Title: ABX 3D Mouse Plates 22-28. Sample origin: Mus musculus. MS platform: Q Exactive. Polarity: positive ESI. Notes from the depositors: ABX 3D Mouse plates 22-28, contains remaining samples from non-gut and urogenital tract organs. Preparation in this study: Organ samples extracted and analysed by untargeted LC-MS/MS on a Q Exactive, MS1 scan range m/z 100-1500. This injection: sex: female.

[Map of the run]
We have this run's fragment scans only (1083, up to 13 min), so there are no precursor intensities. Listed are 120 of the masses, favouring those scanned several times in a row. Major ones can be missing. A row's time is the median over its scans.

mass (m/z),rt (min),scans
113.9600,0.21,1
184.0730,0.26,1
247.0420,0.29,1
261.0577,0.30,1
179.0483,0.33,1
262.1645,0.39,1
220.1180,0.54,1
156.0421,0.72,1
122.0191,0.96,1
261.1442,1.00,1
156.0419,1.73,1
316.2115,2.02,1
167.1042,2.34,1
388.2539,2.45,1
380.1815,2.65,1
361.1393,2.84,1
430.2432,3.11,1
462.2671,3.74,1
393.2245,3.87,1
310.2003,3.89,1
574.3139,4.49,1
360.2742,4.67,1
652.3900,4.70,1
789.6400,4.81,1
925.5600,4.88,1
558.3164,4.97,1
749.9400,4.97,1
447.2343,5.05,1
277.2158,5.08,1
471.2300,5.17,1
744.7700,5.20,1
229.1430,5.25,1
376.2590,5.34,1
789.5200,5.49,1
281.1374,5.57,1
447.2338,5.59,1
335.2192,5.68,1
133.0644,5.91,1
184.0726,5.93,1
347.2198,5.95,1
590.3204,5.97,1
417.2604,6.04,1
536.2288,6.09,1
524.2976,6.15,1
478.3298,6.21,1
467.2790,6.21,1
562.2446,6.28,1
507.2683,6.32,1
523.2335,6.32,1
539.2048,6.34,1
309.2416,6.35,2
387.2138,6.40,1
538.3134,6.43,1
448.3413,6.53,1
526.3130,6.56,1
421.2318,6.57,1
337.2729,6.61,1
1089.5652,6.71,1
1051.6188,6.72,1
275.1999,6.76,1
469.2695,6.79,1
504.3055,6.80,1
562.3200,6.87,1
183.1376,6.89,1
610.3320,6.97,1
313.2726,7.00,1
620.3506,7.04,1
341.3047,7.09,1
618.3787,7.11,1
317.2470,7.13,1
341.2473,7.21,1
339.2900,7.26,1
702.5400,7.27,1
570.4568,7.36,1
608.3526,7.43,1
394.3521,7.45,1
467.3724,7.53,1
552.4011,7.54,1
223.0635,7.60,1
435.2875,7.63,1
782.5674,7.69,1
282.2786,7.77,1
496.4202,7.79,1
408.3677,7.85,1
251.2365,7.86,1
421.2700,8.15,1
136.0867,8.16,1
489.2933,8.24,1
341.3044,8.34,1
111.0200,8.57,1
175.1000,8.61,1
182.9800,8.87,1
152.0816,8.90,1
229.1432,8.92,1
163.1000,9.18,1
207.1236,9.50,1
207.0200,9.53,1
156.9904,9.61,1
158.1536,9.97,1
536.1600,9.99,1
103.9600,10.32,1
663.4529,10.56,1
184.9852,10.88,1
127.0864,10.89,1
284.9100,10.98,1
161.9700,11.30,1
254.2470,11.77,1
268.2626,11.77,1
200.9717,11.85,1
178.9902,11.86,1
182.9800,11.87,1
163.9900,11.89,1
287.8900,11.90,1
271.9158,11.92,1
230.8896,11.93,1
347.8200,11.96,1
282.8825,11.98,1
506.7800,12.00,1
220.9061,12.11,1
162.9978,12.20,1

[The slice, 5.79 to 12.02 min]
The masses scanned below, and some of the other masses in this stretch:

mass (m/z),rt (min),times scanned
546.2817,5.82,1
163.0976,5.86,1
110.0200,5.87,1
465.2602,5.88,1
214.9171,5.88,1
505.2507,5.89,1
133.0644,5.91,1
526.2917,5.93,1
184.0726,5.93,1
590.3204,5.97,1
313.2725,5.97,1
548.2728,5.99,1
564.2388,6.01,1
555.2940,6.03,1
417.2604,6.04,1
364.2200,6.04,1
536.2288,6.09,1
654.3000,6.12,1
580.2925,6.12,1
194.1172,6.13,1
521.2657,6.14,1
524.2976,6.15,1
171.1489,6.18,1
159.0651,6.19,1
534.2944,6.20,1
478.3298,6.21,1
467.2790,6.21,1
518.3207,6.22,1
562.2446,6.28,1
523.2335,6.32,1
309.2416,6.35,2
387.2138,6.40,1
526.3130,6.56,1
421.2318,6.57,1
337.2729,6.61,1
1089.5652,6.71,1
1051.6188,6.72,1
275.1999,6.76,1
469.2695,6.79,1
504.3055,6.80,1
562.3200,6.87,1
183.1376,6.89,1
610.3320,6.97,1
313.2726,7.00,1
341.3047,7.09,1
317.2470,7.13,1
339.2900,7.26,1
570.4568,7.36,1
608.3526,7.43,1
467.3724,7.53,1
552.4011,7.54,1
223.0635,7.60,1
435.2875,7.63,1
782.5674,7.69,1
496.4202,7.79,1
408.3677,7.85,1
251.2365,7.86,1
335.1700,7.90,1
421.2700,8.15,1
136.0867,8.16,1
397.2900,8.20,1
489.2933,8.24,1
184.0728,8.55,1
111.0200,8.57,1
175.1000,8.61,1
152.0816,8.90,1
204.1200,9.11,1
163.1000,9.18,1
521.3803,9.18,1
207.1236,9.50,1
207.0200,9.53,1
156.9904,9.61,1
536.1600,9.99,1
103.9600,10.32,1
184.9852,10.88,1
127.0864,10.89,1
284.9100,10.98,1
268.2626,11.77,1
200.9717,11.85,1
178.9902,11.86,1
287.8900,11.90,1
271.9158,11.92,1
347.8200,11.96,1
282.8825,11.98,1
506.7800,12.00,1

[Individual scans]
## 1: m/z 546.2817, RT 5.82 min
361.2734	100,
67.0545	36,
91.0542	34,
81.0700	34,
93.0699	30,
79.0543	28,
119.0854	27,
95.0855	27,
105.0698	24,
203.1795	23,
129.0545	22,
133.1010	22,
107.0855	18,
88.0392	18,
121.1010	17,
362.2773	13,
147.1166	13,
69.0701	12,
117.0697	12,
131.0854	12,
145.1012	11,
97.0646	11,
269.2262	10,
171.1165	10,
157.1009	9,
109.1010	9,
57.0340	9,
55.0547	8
A weak lead: LPS 20:4, C26H44NO9P, [M+H]+. (p = 0.54).
Peaks:
  55.0547 C4H7+
  57.0340 C3H5O+
  67.0545 C5H7+
  69.0701 C5H9+
  79.0543 C6H7+
  81.0700 C6H9+
  88.0392 C3H6NO2+
  91.0542 C7H7+
  93.0699 C7H9+
  95.0855 C7H11+
  97.0646 C6H9O+
  105.0698 C8H9+
  107.0855 C8H11+
  109.1010 C8H13+
  117.0697 C9H9+
  119.0854 C9H11+
  121.1010 C9H13+
  129.0545 C6H9O3+
  131.0854 C10H11+
  133.1010 C10H13+
  145.1012 C11H13+
  147.1166 C11H15+
  157.1009 C12H13+
  171.1165 C13H15+
  203.1795 C15H23+
  269.2262 C20H29+
  361.2734 C23H37O3+

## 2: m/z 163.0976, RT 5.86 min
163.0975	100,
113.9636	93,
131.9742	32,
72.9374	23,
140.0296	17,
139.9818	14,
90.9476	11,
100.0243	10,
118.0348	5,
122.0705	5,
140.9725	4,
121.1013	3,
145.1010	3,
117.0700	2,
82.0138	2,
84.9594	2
Best ion formula, uncertain: C8H11N4+. This spectrum alone may not be enough to confirm it. Some main peaks are unassigned, so the spectrum may be mixed.

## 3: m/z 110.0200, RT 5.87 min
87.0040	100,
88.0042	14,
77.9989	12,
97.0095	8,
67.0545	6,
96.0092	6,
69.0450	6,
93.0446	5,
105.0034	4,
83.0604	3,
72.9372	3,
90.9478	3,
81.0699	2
Reads as inorganic or metal-containing ion. A better scan would help confirm this. (p = 0.89)

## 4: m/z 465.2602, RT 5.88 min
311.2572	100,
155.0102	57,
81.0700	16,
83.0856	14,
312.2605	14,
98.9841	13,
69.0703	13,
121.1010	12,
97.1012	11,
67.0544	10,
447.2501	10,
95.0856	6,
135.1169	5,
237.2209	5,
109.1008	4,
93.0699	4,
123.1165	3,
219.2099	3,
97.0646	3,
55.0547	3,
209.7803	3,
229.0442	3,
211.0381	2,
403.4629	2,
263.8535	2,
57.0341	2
A weak lead: LPG 16:1, C22H43O9P, [M+H-H2O]+. (p = 0.60).
Peaks:
  67.0544 C5H7+
  69.0703 C5H9+
  81.0700 C6H9+
  83.0856 C6H11+
  95.0856 C7H11+
  97.1012 C7H13+
  98.9841 H4O4P+
  109.1008 C8H13+
  121.1010 C9H13+
  135.1169 C10H15+
  155.0102 C3H8O5P+
  237.2209 C16H29O+
  311.2572 C19H35O3+
  447.2501 C22H40O7P+ (H2O lost)

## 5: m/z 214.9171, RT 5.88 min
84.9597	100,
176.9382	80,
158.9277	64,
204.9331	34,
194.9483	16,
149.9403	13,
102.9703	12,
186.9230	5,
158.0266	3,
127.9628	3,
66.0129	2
Reads as inorganic or metal-containing ion. (p = 0.80)

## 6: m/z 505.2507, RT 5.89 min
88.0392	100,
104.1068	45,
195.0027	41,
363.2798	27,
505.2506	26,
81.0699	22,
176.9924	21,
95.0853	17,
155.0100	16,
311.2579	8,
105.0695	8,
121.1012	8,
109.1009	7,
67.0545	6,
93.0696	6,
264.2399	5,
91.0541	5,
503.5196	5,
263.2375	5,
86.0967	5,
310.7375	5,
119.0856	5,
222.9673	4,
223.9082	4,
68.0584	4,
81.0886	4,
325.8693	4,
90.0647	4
Best ion formula, uncertain: C22H43NaO9P+. A better scan would help confirm this.

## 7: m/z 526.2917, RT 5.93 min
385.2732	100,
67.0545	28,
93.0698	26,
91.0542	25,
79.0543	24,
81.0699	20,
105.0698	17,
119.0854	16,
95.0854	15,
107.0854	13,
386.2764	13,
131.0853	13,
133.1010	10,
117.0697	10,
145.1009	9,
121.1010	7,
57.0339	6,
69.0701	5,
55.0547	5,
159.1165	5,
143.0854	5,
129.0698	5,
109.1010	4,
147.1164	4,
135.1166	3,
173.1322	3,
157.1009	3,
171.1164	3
Fragments are those of a lysophosphatidylethanolamine. Mass fits LPE 22:6, C27H44NO7P, as [M+H]+.
Peaks:
  55.0547 C4H7+
  57.0339 C3H5O+
  67.0545 C5H7+
  69.0701 C5H9+
  79.0543 C6H7+
  81.0699 C6H9+
  91.0542 C7H7+
  93.0698 C7H9+
  95.0854 C7H11+
  105.0698 C8H9+
  107.0854 C8H11+
  109.1010 C8H13+
  117.0697 C9H9+
  119.0854 C9H11+
  121.1010 C9H13+
  129.0698 C10H9+
  131.0853 C10H11+
  133.1010 C10H13+
  143.0854 C11H11+
  145.1009 C11H13+
  159.1165 C12H15+
  385.2732 C25H37O3+

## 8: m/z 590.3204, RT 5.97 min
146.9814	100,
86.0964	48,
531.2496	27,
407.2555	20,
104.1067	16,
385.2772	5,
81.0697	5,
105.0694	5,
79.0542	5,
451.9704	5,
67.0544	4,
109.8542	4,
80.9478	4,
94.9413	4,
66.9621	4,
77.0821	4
A weak lead: LPC 22:6, C30H50NO7P, [M+Na]+. (p = 0.58).
Peaks:
  67.0544 C5H7+
  79.0542 C6H7+
  81.0697 C6H9+
  86.0964 C5H12N+
  104.1067 C5H14NO+
  105.0694 C8H9+
  146.9814 C2H5NaO4P+
  531.2496 C27H41NaO7P+ (C3H9N lost)

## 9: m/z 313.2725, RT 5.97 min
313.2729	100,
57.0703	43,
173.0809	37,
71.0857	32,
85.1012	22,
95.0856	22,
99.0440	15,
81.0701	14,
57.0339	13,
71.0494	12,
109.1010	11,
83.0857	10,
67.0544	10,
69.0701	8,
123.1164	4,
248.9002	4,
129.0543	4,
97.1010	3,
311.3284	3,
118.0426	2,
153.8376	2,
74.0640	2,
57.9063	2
A weak lead: MG 16:0, C19H38O4, [M+H-H2O]+. (p = 0.53).
Peaks:
  57.0339 C3H5O+
  57.0703 C4H9+
  67.0544 C5H7+
  69.0701 C5H9+
  71.0494 C4H7O+
  71.0857 C5H11+
  81.0701 C6H9+
  83.0857 C6H11+
  85.1012 C6H13+
  95.0856 C7H11+
  97.1010 C7H13+
  99.0440 C5H7O2+
  109.1010 C8H13+
  123.1164 C9H15+
  129.0543 C6H9O3+
  313.2729 precursor

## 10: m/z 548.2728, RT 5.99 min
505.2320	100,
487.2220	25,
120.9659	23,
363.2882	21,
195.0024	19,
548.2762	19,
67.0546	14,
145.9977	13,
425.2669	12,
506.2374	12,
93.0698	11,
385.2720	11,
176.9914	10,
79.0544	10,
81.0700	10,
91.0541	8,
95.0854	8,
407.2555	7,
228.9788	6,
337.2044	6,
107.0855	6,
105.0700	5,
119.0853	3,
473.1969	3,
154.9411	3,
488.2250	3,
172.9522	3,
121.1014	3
Elutes with scan 7, and together they fit one molecule, C27H44NO7P, as [M+H]+ there and [M+Na]+ here. Probably LPE 22:6, C27H44NO7P, as [M+Na]+. (p = 0.75).
Peaks:
  67.0546 C5H7+
  79.0544 C6H7+
  81.0700 C6H9+
  91.0541 C7H7+
  93.0698 C7H9+
  95.0854 C7H11+
  105.0700 C8H9+
  107.0855 C8H11+
  145.9977 C2H6NNaO3P+
  176.9914 C3H7NaO5P+
  195.0024 C3H9NaO6P+
  363.2882 C23H39O3+
  487.2220 C25H37NaO6P+ (C2H7NO lost)
  505.2320 C25H39NaO7P+ (C2H5N lost)
  548.2762 precursor

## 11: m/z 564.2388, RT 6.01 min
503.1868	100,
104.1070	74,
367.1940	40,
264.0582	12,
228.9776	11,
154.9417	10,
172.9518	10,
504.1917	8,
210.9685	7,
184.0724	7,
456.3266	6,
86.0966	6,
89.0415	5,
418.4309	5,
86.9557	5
By mass alone: 104.1070 C5H14NO+, 86.0966 C5H12N+. No confident formula. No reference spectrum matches.

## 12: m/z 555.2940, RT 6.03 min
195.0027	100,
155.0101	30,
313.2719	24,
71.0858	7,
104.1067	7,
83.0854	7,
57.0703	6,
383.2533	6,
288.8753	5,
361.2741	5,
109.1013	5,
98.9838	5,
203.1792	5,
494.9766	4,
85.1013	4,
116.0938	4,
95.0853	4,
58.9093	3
Best ion formula, uncertain: C25H48O11P+. A better scan would help confirm this. Some main peaks are unassigned, so the spectrum may be mixed.

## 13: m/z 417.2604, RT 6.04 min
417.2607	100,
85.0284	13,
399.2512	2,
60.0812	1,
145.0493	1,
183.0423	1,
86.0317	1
Ion C23H38NaO5+, likely [M+Na]+ of C23H38O5; structure open. (p = 0.80).
Peaks:
  85.0284 C4H5O2+
  145.0493 C6H9O4+
  399.2512 C23H36NaO4+ (H2O lost)
  417.2607 precursor
Structure candidates for C23H38O5 [M+Na]+, most likely first:
  Gemeprost, CCCCC(C)(C)C(O)C=CC1C(O)CC(=O)C1CCCCC=CC(=O)OC 24%
  none of these 76%

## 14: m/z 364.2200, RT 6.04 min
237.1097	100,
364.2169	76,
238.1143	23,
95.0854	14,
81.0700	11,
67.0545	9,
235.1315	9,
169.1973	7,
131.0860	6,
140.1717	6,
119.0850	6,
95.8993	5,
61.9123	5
By mass alone: 131.0860 C10H11+, 119.0850 C9H11+, 95.0854 C7H11+, 81.0700 C6H9+, 67.0545 C5H7+. No confident formula. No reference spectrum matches.

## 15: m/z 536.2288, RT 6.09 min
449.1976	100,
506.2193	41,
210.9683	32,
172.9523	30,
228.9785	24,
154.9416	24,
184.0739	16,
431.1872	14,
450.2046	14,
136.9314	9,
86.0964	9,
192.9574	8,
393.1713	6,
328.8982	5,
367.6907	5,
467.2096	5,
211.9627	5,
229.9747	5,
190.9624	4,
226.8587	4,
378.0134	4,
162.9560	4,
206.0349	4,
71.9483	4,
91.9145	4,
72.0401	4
Mass differences fit CH2O to 506.2193. By mass alone: 86.0964 C5H12N+. No confident formula. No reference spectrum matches.

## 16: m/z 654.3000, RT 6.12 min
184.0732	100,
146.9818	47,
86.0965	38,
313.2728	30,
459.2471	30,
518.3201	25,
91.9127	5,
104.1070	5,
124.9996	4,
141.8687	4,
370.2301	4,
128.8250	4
By mass alone: 86.0965 C5H12N+. Formula candidates: C30H50NNaO11P+, score 0.20. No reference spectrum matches.

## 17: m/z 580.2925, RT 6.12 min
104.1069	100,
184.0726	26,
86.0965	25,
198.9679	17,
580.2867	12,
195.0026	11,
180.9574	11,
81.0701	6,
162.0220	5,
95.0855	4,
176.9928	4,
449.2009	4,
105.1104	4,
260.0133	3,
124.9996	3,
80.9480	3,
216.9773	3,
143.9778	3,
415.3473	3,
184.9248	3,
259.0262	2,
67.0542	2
By mass alone: 104.1069 C5H14NO+, 86.0965 C5H12N+, 81.0701 C6H9+. No confident formula. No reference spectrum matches.

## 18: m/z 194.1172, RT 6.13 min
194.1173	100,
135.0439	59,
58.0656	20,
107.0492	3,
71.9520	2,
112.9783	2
[M]+ of C11H16NO2; best candidate, uncertain: (4-carboxyphenyl)methyl-trimethylazanium, C[N+](C)(C)Cc1ccc(C(=O)O)cc1. (p = 0.58).
Peaks:
  58.0656 C3H8N+
  107.0492 C7H7O+ (C4H9NO lost)
  135.0439 C8H7O2+ (C3H9N lost)
  194.1173 precursor
Structure candidates for C11H16NO2 [M]+, most likely first:
  (4-carboxyphenyl)methyl-trimethylazanium, C[N+](C)(C)Cc1ccc(C(=O)O)cc1 58%
  (3-carboxyphenyl)methyl-trimethylazanium, C[N+](C)(C)Cc1cccc(C(=O)O)c1 6%
  none of these 36%

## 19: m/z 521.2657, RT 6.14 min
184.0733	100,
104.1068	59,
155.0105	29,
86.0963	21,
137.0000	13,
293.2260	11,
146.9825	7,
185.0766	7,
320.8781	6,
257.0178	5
By mass alone: 104.1068 C5H14NO+, 86.0963 C5H12N+. No confident formula. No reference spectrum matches.

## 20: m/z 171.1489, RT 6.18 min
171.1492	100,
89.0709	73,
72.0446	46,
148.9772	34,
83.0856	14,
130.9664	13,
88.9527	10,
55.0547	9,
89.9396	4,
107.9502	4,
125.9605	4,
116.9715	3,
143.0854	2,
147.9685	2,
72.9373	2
[M+H]+ of C9H18N2O; best candidate, uncertain: 3-Cyclohexyl-1,1-dimethylurea, CN(C)C(=O)NC1CCCCC1. (p = 0.57).
Peaks:
  55.0547 C4H7+
  72.0446 C3H6NO+ (C6H13N lost)
  83.0856 C6H11+ (C3H8N2O lost)
  89.0709 C3H9N2O+ (C6H10 lost)
  171.1492 precursor
Structure candidates for C9H18N2O [M+H]+, most likely first:
  3-Cyclohexyl-1,1-dimethylurea, CN(C)C(=O)NC1CCCCC1 57%
  none of these 43%

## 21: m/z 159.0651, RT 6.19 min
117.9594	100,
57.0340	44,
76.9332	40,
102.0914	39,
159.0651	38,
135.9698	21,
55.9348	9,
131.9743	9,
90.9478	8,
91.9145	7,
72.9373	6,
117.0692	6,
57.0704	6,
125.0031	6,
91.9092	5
Best ion formula, uncertain: C7H11O4+. A better scan would help confirm this.

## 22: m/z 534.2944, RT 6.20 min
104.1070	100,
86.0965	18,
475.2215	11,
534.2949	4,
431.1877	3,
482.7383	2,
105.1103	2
Probably LPC 16:0, C24H50NO7P, as [M+K]+. (p = 0.82).
Peaks:
  86.0965 C5H12N+
  104.1070 C5H14NO+
  475.2215 C21H41KO7P+ (C3H9N lost)
  534.2949 precursor

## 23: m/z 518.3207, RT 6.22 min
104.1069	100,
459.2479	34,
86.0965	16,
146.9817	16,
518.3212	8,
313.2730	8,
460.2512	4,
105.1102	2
Elutes with scan 22, and together they fit one molecule, C24H50NO7P, as [M+K]+ there and [M+Na]+ here. C24H50NO7P, seen as [M+Na]+: LPC 16:0. Class: lysophosphatidylcholine.
Peaks:
  86.0965 C5H12N+
  104.1069 C5H14NO+
  146.9817 C2H5NaO4P+
  313.2730 C19H37O3+
  459.2479 C21H41NaO7P+ (C3H9N lost)
  518.3212 precursor

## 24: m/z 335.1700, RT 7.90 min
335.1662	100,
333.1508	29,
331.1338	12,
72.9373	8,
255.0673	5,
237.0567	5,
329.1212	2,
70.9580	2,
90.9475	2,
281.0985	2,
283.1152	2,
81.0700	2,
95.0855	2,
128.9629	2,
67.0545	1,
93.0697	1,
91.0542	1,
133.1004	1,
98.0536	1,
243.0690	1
By mass alone: 95.0855 C7H11+, 93.0697 C7H9+, 81.0700 C6H9+, 67.0545 C5H7+. No confident formula. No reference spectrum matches.

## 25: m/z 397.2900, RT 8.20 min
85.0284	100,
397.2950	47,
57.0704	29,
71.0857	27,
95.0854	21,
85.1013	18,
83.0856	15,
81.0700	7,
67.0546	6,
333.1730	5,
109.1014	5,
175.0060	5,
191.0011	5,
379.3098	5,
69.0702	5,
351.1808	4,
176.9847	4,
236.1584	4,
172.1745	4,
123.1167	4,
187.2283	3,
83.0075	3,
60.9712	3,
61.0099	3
By mass alone: 95.0854 C7H11+, 85.1013 C6H13+, 85.0284 C4H5O2+, 83.0856 C6H11+, 81.0700 C6H9+, 71.0857 C5H11+, 67.0546 C5H7+, 57.0704 C4H9+. Formula candidates: C18H41N2O7+, score 0.11. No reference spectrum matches.

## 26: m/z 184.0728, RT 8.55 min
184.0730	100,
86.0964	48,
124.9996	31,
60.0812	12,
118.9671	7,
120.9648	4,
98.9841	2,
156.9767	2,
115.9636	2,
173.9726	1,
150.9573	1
Composition C5H15NO4P+; not identified further. (p = 1.00).
Peaks:
  60.0812 C3H10N+
  86.0964 C5H12N+ (H3PO4 lost)
  98.9841 H4O4P+ (C5H11N lost)
  124.9996 C2H6O4P+ (C3H9N lost)
  184.0730 precursor
Structure candidates for C5H14NO4P [M]+, most likely first:
  Phosphocholine, C[N+](C)(C)CCOP(=O)([O-])O 47%
  none of these 53%

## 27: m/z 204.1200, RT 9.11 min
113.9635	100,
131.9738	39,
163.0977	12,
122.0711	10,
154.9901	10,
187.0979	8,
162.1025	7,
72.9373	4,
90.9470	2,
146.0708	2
By mass alone: 122.0711 C6H8N3+. No confident formula. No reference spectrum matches.

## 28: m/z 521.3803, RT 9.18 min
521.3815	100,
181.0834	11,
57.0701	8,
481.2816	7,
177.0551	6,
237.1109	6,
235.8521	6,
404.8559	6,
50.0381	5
Best ion formula, uncertain: C29H54NaO6+.

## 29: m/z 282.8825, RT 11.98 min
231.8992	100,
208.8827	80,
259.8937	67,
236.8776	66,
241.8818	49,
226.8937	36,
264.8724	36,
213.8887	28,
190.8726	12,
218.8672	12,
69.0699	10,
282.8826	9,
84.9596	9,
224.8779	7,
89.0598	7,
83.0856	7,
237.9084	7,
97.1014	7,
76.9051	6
Reads as inorganic or metal-containing ion. (p = 0.80)

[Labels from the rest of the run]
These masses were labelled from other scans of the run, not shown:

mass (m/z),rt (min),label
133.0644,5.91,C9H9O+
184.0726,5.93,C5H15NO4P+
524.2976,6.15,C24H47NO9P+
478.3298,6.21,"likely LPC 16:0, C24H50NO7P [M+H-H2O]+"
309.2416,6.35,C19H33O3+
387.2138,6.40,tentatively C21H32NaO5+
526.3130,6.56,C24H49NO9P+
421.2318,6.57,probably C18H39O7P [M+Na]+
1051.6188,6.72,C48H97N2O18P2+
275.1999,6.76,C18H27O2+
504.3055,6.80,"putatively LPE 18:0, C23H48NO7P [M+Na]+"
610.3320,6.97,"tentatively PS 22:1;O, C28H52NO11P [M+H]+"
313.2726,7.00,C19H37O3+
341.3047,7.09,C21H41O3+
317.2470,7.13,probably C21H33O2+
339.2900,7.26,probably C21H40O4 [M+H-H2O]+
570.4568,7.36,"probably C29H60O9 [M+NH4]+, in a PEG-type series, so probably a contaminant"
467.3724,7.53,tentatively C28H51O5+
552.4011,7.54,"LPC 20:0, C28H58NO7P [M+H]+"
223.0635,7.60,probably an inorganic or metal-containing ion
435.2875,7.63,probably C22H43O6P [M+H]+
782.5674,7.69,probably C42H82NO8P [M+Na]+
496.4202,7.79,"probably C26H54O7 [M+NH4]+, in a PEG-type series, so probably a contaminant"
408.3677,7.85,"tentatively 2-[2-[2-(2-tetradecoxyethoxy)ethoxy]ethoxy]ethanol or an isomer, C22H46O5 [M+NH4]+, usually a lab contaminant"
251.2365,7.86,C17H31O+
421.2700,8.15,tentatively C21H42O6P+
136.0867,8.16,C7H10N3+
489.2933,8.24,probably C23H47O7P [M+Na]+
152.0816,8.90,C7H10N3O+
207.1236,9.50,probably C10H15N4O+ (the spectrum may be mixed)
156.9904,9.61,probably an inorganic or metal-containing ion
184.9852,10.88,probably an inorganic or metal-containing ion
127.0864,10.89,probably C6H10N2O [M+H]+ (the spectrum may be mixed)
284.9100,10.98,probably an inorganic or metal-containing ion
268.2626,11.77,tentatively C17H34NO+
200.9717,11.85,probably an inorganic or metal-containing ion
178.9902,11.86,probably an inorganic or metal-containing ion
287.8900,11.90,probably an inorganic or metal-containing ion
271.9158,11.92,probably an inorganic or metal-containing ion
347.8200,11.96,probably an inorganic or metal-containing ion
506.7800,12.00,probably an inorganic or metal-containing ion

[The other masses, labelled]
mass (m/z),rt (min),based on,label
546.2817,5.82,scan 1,"tentatively LPS 20:4, C26H44NO9P [M+H]+"
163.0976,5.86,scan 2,tentatively C8H11N4+ (the spectrum may be mixed)
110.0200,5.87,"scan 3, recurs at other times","probably an inorganic or metal-containing ion (perhaps background, or a peak's tail)"
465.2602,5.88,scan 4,"tentatively LPG 16:1, C22H43O9P [M+H-H2O]+"
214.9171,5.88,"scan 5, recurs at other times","probably an inorganic or metal-containing ion (perhaps background, or a peak's tail)"
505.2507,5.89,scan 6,tentatively C22H43NaO9P+
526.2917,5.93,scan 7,"LPE 22:6, C27H44NO7P [M+H]+"
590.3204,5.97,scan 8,"tentatively LPC 22:6, C30H50NO7P [M+Na]+"
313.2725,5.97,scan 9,"tentatively MG 16:0, C19H38O4 [M+H-H2O]+"
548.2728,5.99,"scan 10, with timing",probably [M+Na]+ of the molecule that gives 526.2917 (LPE 22:6)
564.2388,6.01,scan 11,not assigned
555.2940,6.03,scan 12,tentatively C25H48O11P+ (the spectrum may be mixed)
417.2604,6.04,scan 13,probably C23H38O5 [M+Na]+
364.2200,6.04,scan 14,not assigned
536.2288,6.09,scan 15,not assigned
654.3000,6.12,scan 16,not assigned
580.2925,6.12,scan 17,not assigned
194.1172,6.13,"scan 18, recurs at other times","tentatively (4-carboxyphenyl)methyl-trimethylazanium, C11H16NO2 [M]+, usually a lab contaminant (perhaps background, or a peak's tail)"
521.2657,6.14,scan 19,not assigned
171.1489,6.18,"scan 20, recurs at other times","tentatively 3-Cyclohexyl-1,1-dimethylurea, C9H18N2O [M+H]+ (perhaps background, or a peak's tail)"
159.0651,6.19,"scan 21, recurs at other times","tentatively C7H11O4+ (perhaps background, or a peak's tail)"
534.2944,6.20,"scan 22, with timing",probably [M+K]+ of the molecule that gives 518.3207 (putatively LPC 16:0)
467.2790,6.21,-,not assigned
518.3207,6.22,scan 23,"putatively LPC 16:0, C24H50NO7P [M+Na]+"
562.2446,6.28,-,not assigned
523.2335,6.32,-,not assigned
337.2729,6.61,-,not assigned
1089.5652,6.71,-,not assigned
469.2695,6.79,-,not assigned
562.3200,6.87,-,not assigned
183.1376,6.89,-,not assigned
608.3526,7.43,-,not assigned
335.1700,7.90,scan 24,not assigned
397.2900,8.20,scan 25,not assigned
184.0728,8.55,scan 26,C5H15NO4P+
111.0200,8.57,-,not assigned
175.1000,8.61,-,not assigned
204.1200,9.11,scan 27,not assigned
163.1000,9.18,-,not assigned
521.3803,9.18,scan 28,tentatively C29H54NaO6+
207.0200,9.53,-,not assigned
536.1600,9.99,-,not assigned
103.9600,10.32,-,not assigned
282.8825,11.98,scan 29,probably an inorganic or metal-containing ion

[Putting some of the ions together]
- At 5.93 min, 2 masses probably come from one molecule, LPE 22:6 (C27H44NO7P): 526.2917 [M+H]+ and 548.2728 [M+Na]+.
- At 6.22 min, 2 masses probably come from one molecule, putatively LPC 16:0 (C24H50NO7P): 518.3207 [M+Na]+ and 534.2944 [M+K]+.